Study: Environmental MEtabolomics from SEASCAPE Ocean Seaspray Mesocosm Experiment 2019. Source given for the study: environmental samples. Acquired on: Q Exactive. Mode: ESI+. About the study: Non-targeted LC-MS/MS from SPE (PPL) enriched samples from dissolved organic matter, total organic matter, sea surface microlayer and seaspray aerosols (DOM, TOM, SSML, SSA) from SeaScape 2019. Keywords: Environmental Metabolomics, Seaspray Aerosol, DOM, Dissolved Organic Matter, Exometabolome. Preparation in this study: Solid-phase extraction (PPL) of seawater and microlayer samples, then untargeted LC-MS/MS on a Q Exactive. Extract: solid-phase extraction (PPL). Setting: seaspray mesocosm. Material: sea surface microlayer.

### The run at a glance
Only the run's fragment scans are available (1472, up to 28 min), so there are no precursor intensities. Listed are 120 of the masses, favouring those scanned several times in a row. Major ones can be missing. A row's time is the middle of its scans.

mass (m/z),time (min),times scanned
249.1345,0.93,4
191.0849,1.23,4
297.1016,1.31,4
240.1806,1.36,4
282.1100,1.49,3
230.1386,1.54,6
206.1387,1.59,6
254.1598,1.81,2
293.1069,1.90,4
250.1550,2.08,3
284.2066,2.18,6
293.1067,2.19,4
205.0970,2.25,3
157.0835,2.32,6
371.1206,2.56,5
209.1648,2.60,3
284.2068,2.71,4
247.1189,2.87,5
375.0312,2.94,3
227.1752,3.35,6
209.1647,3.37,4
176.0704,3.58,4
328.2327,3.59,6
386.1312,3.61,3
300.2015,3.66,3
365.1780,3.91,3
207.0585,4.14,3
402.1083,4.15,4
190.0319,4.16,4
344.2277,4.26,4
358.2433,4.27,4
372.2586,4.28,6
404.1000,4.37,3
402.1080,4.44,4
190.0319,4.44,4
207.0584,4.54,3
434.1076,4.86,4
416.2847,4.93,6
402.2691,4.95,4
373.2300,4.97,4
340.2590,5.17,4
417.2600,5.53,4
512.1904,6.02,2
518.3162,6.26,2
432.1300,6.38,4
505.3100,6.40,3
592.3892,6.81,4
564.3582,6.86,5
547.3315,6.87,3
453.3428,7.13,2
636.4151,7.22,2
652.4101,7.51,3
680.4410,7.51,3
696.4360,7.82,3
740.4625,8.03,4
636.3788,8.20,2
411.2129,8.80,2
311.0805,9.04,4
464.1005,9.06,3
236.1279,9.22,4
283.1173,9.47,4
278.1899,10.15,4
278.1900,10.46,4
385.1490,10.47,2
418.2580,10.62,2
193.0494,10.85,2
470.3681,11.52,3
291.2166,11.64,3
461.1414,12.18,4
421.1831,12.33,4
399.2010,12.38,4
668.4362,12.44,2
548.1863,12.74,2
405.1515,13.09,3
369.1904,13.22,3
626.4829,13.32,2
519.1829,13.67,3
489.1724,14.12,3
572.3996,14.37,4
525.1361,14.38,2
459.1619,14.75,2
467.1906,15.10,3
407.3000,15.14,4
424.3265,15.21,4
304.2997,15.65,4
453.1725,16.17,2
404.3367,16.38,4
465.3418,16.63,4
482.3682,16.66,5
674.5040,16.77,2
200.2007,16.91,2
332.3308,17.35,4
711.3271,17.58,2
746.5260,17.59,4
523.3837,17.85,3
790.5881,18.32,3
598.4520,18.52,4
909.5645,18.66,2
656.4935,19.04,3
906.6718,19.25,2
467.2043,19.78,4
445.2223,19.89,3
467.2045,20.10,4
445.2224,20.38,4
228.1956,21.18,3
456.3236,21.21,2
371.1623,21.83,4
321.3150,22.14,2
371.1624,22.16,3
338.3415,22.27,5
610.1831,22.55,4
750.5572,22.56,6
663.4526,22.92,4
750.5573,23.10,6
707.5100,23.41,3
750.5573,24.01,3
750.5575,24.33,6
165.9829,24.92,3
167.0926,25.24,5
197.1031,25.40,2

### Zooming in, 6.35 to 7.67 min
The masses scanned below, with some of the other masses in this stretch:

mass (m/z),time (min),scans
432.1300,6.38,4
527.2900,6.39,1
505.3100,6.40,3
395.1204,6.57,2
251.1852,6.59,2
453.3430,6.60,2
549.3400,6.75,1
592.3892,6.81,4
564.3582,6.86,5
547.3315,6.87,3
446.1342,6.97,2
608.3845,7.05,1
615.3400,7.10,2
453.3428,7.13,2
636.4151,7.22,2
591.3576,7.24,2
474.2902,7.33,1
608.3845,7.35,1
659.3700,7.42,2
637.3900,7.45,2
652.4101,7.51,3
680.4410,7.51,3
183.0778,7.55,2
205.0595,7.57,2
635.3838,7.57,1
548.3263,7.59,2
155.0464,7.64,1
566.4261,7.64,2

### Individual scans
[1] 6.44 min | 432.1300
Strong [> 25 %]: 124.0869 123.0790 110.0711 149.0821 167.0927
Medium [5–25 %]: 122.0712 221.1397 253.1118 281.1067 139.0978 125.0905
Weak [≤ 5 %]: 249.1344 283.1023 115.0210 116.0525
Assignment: Small ions: 149.0821 C7H9N4+, 139.0978 C6H11N4+, 124.0869 C6H10N3+, 122.0712 C6H8N3+, 110.0711 C5H8N3+. Often a marker: 110.0711 (histidine immonium); isomers are possible.

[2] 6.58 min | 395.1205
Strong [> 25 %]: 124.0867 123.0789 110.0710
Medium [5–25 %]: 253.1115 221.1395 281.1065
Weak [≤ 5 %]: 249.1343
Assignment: Formula candidates: C17H23N4O3S2+ 0.58. Top candidate: [M+H]+ of C17H22N4O3S2. Assuming C17H23N4O3S2+: fragments: 281.1065 C12H17N4O2S+, 253.1115 C11H17N4OS+, 249.1343 C12H17N4O2+, 124.0867 C6H10N3+, 110.0710 C5H8N3+.

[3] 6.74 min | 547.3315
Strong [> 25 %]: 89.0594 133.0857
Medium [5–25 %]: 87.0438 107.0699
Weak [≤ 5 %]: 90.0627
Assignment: Likely dodecaethylene glycol, OCCOCCOCCOCCOCCOCCOCCOCCOCCOCCOCCOCCO (C24H50O13, [M+H]+).
Peaks: 133.0857: C6H13O3+ from *CCOCCOCCO | 107.0699: C4H11O3+ from *OCCOCCO | 89.0594: C4H9O2+ from *CCOCCO | 87.0438: C4H7O2+
Possible structures for C24H50O13 [M+H]+ (probability): dodecaethylene glycol, OCCOCCOCCOCCOCCOCCOCCOCCOCCOCCOCCOCCO (84%) | not listed (16%)

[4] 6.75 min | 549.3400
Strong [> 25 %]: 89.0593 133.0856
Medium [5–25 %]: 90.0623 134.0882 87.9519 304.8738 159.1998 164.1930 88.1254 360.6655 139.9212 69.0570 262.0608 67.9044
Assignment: Small ions: 133.0856 C6H13O3+, 89.0593 C4H9O2+. Often a marker: 133.0856 (polyethylene glycol unit), 89.0593 (polyethylene glycol unit); isomers are possible.

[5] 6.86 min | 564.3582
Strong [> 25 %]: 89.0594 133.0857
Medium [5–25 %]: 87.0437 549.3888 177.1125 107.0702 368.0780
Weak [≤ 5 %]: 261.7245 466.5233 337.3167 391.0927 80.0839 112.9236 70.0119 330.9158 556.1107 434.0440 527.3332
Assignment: Comes out with scan 3, and the two masses fit one molecule, C24H50O13, as [M+H]+ there and [M+NH4]+ here. [M+NH4]+ of C24H50O13; best candidate, uncertain: dodecaethylene glycol, OCCOCCOCCOCCOCCOCCOCCOCCOCCOCCOCCOCCO. A better scan would help confirm this.
Peaks: 177.1125: C8H17O4+ | 133.0857: C6H13O3+ | 107.0702: C4H11O3+ | 89.0594: C4H9O2+ | 87.0437: C4H7O2+
Possible structures for C24H50O13 [M+NH4]+ (probability): dodecaethylene glycol, OCCOCCOCCOCCOCCOCCOCCOCCOCCOCCOCCOCCO (53%) | not listed (47%)

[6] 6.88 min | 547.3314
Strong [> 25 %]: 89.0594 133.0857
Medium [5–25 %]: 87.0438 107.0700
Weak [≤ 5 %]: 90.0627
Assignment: Likely dodecaethylene glycol, OCCOCCOCCOCCOCCOCCOCCOCCOCCOCCOCCOCCO (C24H50O13, [M+H]+). Likely class: Organooxygen compounds.
Peaks: 133.0857: C6H13O3+ from *CCOCCOCCO | 107.0700: C4H11O3+ from *OCCOCCO | 89.0594: C4H9O2+ from *CCOCCO | 87.0438: C4H7O2+
Possible structures for C24H50O13 [M+H]+ (probability): dodecaethylene glycol, OCCOCCOCCOCCOCCOCCOCCOCCOCCOCCOCCOCCO (84%) | not listed (16%)

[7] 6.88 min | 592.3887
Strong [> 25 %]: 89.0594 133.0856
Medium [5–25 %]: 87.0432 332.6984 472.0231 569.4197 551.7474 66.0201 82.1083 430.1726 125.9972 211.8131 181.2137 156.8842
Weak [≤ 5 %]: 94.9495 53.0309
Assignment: C26H58NO13+; most likely C26H54O13 as [M+NH4]+. No structure assigned. A better scan would help confirm this.
Peaks: 133.0856: C6H13O3+ | 89.0594: C4H9O2+ | 87.0432: C4H7O2+

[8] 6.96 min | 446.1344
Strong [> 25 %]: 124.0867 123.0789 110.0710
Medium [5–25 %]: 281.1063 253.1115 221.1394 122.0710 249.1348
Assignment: Small ions: 124.0867 C6H10N3+, 122.0710 C6H8N3+, 110.0710 C5H8N3+. Often a marker: 110.0710 (histidine immonium); isomers are possible.

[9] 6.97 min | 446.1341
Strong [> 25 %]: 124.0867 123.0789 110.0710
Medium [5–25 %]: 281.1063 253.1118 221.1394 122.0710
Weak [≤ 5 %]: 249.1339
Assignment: Small ions: 124.0867 C6H10N3+, 122.0710 C6H8N3+, 110.0710 C5H8N3+. Often a marker: 110.0710 (histidine immonium); isomers are possible.

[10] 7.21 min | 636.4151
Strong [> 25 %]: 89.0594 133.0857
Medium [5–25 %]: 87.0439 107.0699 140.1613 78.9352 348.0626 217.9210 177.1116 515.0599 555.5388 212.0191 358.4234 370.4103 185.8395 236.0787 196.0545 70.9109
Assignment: C28H62NO14+; most likely C28H58O14 as [M+NH4]+. No structure assigned.
Peaks: 212.0191: C8H6NO6+ | 177.1116: C8H17O4+ | 133.0857: C6H13O3+ | 107.0699: C4H11O3+ | 89.0594: C4H9O2+ | 87.0439: C4H7O2+
Possible structures for C28H58O14 [M+NH4]+ (probability): CCOCCOCCOCCOCCOCCOCCOCCOCCOCCOCCOCCOCCOCCO (19%) | OCCOCCOCCOCCOCCOCCOCCCCOCCOCCOCCOCCOCCOCCO (in silico) (13%) | not listed (68%)

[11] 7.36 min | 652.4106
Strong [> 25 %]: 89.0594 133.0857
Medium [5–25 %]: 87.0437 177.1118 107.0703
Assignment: Likely HO-PEG14-OH, OCCOCCOCCOCCOCCOCCOCCOCCOCCOCCOCCOCCOCCOCCO (C28H58O15, [M+NH4]+).
Peaks: 177.1118: C8H17O4+ from *CCOCCOCCOCCO | 133.0857: C6H13O3+ from *CCOCCOCCO | 107.0703: C4H11O3+ from *OCCOCCO | 89.0594: C4H9O2+ from *CCOCCO | 87.0437: C4H7O2+
Possible structures for C28H58O15 [M+NH4]+ (probability): HO-PEG14-OH, OCCOCCOCCOCCOCCOCCOCCOCCOCCOCCOCCOCCOCCOCCO (84%) | not listed (16%)

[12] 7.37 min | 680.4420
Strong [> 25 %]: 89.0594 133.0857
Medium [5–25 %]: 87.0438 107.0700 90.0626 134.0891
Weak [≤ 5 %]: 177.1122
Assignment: C30H66NO15+; most likely C30H62O15 as [M+NH4]+. No structure assigned.
Peaks: 177.1122: C8H17O4+ | 133.0857: C6H13O3+ | 107.0700: C4H11O3+ | 89.0594: C4H9O2+ | 87.0438: C4H7O2+
Possible structures for C30H62O15 [M+NH4]+ (probability): CCOCCOCCOCCOCCOCCOCCOCCOCCOCCOCCOCCOCCOCCOCCO (43%) | OCCOCCOCCOCCOCCOCCOCCCCOCCOCCOCCOCCOCCOCCOCCO (17%) | not listed (40%)

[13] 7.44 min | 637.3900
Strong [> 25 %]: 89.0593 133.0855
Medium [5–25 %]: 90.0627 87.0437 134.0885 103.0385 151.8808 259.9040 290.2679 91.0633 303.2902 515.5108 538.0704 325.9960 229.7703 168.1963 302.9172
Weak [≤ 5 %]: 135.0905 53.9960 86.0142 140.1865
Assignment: [M+H]+ of C28H58O15; best candidate, uncertain: HO-PEG14-OH, OCCOCCOCCOCCOCCOCCOCCOCCOCCOCCOCCOCCOCCOCCO. The selected precursor is its M+2 isotope peak.

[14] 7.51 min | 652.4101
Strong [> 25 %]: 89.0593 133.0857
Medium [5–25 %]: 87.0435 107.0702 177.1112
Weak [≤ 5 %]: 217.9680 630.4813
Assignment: Likely HO-PEG14-OH, OCCOCCOCCOCCOCCOCCOCCOCCOCCOCCOCCOCCOCCOCCO (C28H58O15, [M+NH4]+).
Peaks: 177.1112: C8H17O4+ from *CCOCCOCCOCCO | 133.0857: C6H13O3+ from *CCOCCOCCO | 107.0702: C4H11O3+ from *OCCOCCO | 89.0593: C4H9O2+ from *CCOCCO | 87.0435: C4H7O2+
Possible structures for C28H58O15 [M+NH4]+ (probability): HO-PEG14-OH, OCCOCCOCCOCCOCCOCCOCCOCCOCCOCCOCCOCCOCCOCCO (85%) | not listed (15%)

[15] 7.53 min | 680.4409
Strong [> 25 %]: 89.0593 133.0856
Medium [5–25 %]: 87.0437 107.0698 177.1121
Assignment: C30H66NO15+; most likely C30H62O15 as [M+NH4]+. No structure assigned.
Peaks: 177.1121: C8H17O4+ | 133.0856: C6H13O3+ | 107.0698: C4H11O3+ | 89.0593: C4H9O2+ | 87.0437: C4H7O2+
Possible structures for C30H62O15 [M+NH4]+ (probability): CCOCCOCCOCCOCCOCCOCCOCCOCCOCCOCCOCCOCCOCCOCCO (43%) | OCCOCCOCCOCCOCCOCCOCCCCOCCOCCOCCOCCOCCOCCOCCO (17%) | not listed (40%)

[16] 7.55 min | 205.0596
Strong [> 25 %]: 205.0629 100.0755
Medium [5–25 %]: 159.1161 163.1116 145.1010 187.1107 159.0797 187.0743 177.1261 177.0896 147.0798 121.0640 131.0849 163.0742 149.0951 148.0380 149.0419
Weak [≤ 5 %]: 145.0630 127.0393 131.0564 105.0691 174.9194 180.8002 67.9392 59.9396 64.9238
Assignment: Small ions: 105.0691 C8H9+.

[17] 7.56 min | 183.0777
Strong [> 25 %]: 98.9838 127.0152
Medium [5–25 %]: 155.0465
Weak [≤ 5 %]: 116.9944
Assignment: Triethyl phosphate, CCOP(=O)(OCC)OCC; C6H15O4P, [M+H]+. No standard was run.
Peaks: 155.0465: C4H12O4P+ (loss of C2H4) | 127.0152: C2H8O4P+ (loss of C4H8) | 98.9838: H4O4P+ (loss of C6H12)
Possible structures for C6H15O4P [M+H]+ (probability): Triethyl phosphate, CCOP(=O)(OCC)OCC (98%) | not listed (2%)

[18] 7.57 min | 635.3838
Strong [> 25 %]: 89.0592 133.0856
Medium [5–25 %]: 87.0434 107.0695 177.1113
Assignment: This mass peaks at the same time as that of scan 11, and the two masses fit one molecule, C28H58O15, as [M+NH4]+ there and [M+H]+ here. Likely HO-PEG14-OH, OCCOCCOCCOCCOCCOCCOCCOCCOCCOCCOCCOCCOCCOCCO (C28H58O15, [M+H]+). Likely class: Organooxygen compounds. A better scan would help confirm this.
Peaks: 177.1113: C8H17O4+ from *CCOCCOCCOCCO | 133.0856: C6H13O3+ from *CCOCCOCCO | 107.0695: C4H11O3+ from *OCCOCCO | 89.0592: C4H9O2+ from *CCOCCO | 87.0434: C4H7O2+
Possible structures for C28H58O15 [M+H]+ (probability): HO-PEG14-OH, OCCOCCOCCOCCOCCOCCOCCOCCOCCOCCOCCOCCOCCOCCO (73%) | not listed (27%)

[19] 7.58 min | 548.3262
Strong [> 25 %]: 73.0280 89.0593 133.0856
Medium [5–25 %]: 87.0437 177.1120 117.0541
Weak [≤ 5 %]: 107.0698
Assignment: C23H50NO13+; most likely C23H46O13 as [M+NH4]+. No structure assigned.
Peaks: 177.1120: C8H17O4+ | 133.0856: C6H13O3+ | 117.0541: C5H9O3+ | 107.0698: C4H11O3+ | 89.0593: C4H9O2+ | 87.0437: C4H7O2+ | 73.0280: C3H5O2+
Possible structures for C23H46O13 [M+NH4]+ (probability): O=COCCOCCOCCOCCOCCOCCOCCOCCOCCOCCOCCO (in silico) (20%) | not listed (80%)

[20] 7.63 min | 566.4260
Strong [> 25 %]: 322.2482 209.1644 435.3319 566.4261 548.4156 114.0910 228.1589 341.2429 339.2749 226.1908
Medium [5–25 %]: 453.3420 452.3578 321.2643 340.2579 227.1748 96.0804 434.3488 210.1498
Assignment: [M+H]+ of C30H55N5O5; best candidate, uncertain: O=C1CCCCCNC(=O)CCCCCNC(=O)CCCCCNC(=O)CCCCCNC(=O)CCCCCN1.
Peaks: 566.4261: C30H56N5O5+ (precursor) | 548.4156: C30H54N5O4+ (loss of H2O) | 453.3420: C24H45N4O4+ | 452.3578: C24H46N5O3+ | 435.3319: C24H43N4O3+ | 434.3488: C24H44N5O2+ | 341.2429: C18H33N2O4+ | 340.2579: C18H34N3O3+ | 339.2749: C18H35N4O2+ | 322.2482: C18H32N3O2+ | 321.2643: C18H33N4O+ | 228.1589: C12H22NO3+ | 227.1748: C12H23N2O2+ | 226.1908: C12H24N3O+ | 209.1644: C12H21N2O+ | 114.0910: C6H12NO+ | 96.0804: C6H10N+
Possible structures for C30H55N5O5 [M+H]+ (probability): O=C1CCCCCNC(=O)CCCCCNC(=O)CCCCCNC(=O)CCCCCNC(=O)CCCCCN1 (58%) | not listed (42%)

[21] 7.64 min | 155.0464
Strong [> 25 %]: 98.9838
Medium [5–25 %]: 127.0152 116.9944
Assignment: Likely Diethyl hydrogen phosphate, CCOP(=O)(O)OCC (C4H11O4P, [M+H]+). Likely class: Organic phosphoric acids and derivatives.
Peaks: 127.0152: C2H8O4P+ (loss of C2H4) | 98.9838: H4O4P+ (loss of C4H8)
Possible structures for C4H11O4P [M+H]+ (probability): Diethyl hydrogen phosphate, CCOP(=O)(O)OCC (89%) | not listed (11%)

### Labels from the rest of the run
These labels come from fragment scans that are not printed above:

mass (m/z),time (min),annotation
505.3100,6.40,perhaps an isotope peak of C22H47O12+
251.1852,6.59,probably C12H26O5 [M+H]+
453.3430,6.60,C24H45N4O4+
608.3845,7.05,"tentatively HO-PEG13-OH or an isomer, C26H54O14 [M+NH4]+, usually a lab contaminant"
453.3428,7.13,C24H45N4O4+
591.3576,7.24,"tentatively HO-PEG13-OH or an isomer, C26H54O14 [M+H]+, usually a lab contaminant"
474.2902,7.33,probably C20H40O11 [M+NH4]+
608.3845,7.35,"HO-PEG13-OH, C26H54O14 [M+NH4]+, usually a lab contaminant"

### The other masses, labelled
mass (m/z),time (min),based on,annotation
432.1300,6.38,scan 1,unknown
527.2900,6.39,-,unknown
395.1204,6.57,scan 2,unknown
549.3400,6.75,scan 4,unknown
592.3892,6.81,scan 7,"probably C26H54O13 [M+NH4]+, in a PEG-type series, so probably a contaminant"
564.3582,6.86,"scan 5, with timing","probably [M+NH4]+ of the molecule that gives 547.3315 (likely dodecaethylene glycol), usually a lab contaminant"
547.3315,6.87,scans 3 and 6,"likely dodecaethylene glycol, C24H50O13 [M+H]+, usually a lab contaminant"
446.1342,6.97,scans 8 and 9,unknown
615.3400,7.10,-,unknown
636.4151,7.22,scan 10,"probably C28H58O14 [M+NH4]+, in a PEG-type series, so probably a contaminant"
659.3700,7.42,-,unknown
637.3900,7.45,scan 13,perhaps an isotope peak of C28H59O15+
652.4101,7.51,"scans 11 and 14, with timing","probably [M+NH4]+ of the molecule that gives 635.3838 (likely HO-PEG14-OH), usually a lab contaminant"
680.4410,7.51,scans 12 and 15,"probably C30H62O15 [M+NH4]+, in a PEG-type series, so probably a contaminant"
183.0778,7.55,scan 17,"Triethyl phosphate, C6H15O4P [M+H]+, usually a lab contaminant"
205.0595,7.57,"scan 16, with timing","probably [M+Na]+ of the molecule that gives 183.0778 (Triethyl phosphate), usually a lab contaminant"
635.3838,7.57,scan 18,"likely HO-PEG14-OH, C28H58O15 [M+H]+, usually a lab contaminant"
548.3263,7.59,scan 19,"probably C23H46O13 [M+NH4]+, in a PEG-type series, so probably a contaminant"
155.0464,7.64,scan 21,"likely Diethyl hydrogen phosphate, C4H11O4P [M+H]+, usually a lab contaminant"
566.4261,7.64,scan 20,"tentatively O=C1CCCCCNC(=O)CCCCCNC(=O)CCCCCNC(=O)CCCCCNC(=O)CCCCCN1, C30H55N5O5 [M+H]+, usually a lab contaminant"

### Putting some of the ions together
- At 6.87 min, 2 masses probably come from one molecule, likely dodecaethylene glycol (C24H50O13), usually a lab contaminant: 547.3315 [M+H]+ and 564.3582 [M+NH4]+.
- At 7.55 min, 2 masses probably come from one molecule, Triethyl phosphate (C6H15O4P), usually a lab contaminant: 183.0778 [M+H]+ and 205.0595 [M+Na]+.
- At 7.57 min, 2 masses probably come from one molecule, likely HO-PEG14-OH (C28H58O15), usually a lab contaminant: 635.3838 [M+H]+ and 652.4101 [M+NH4]+.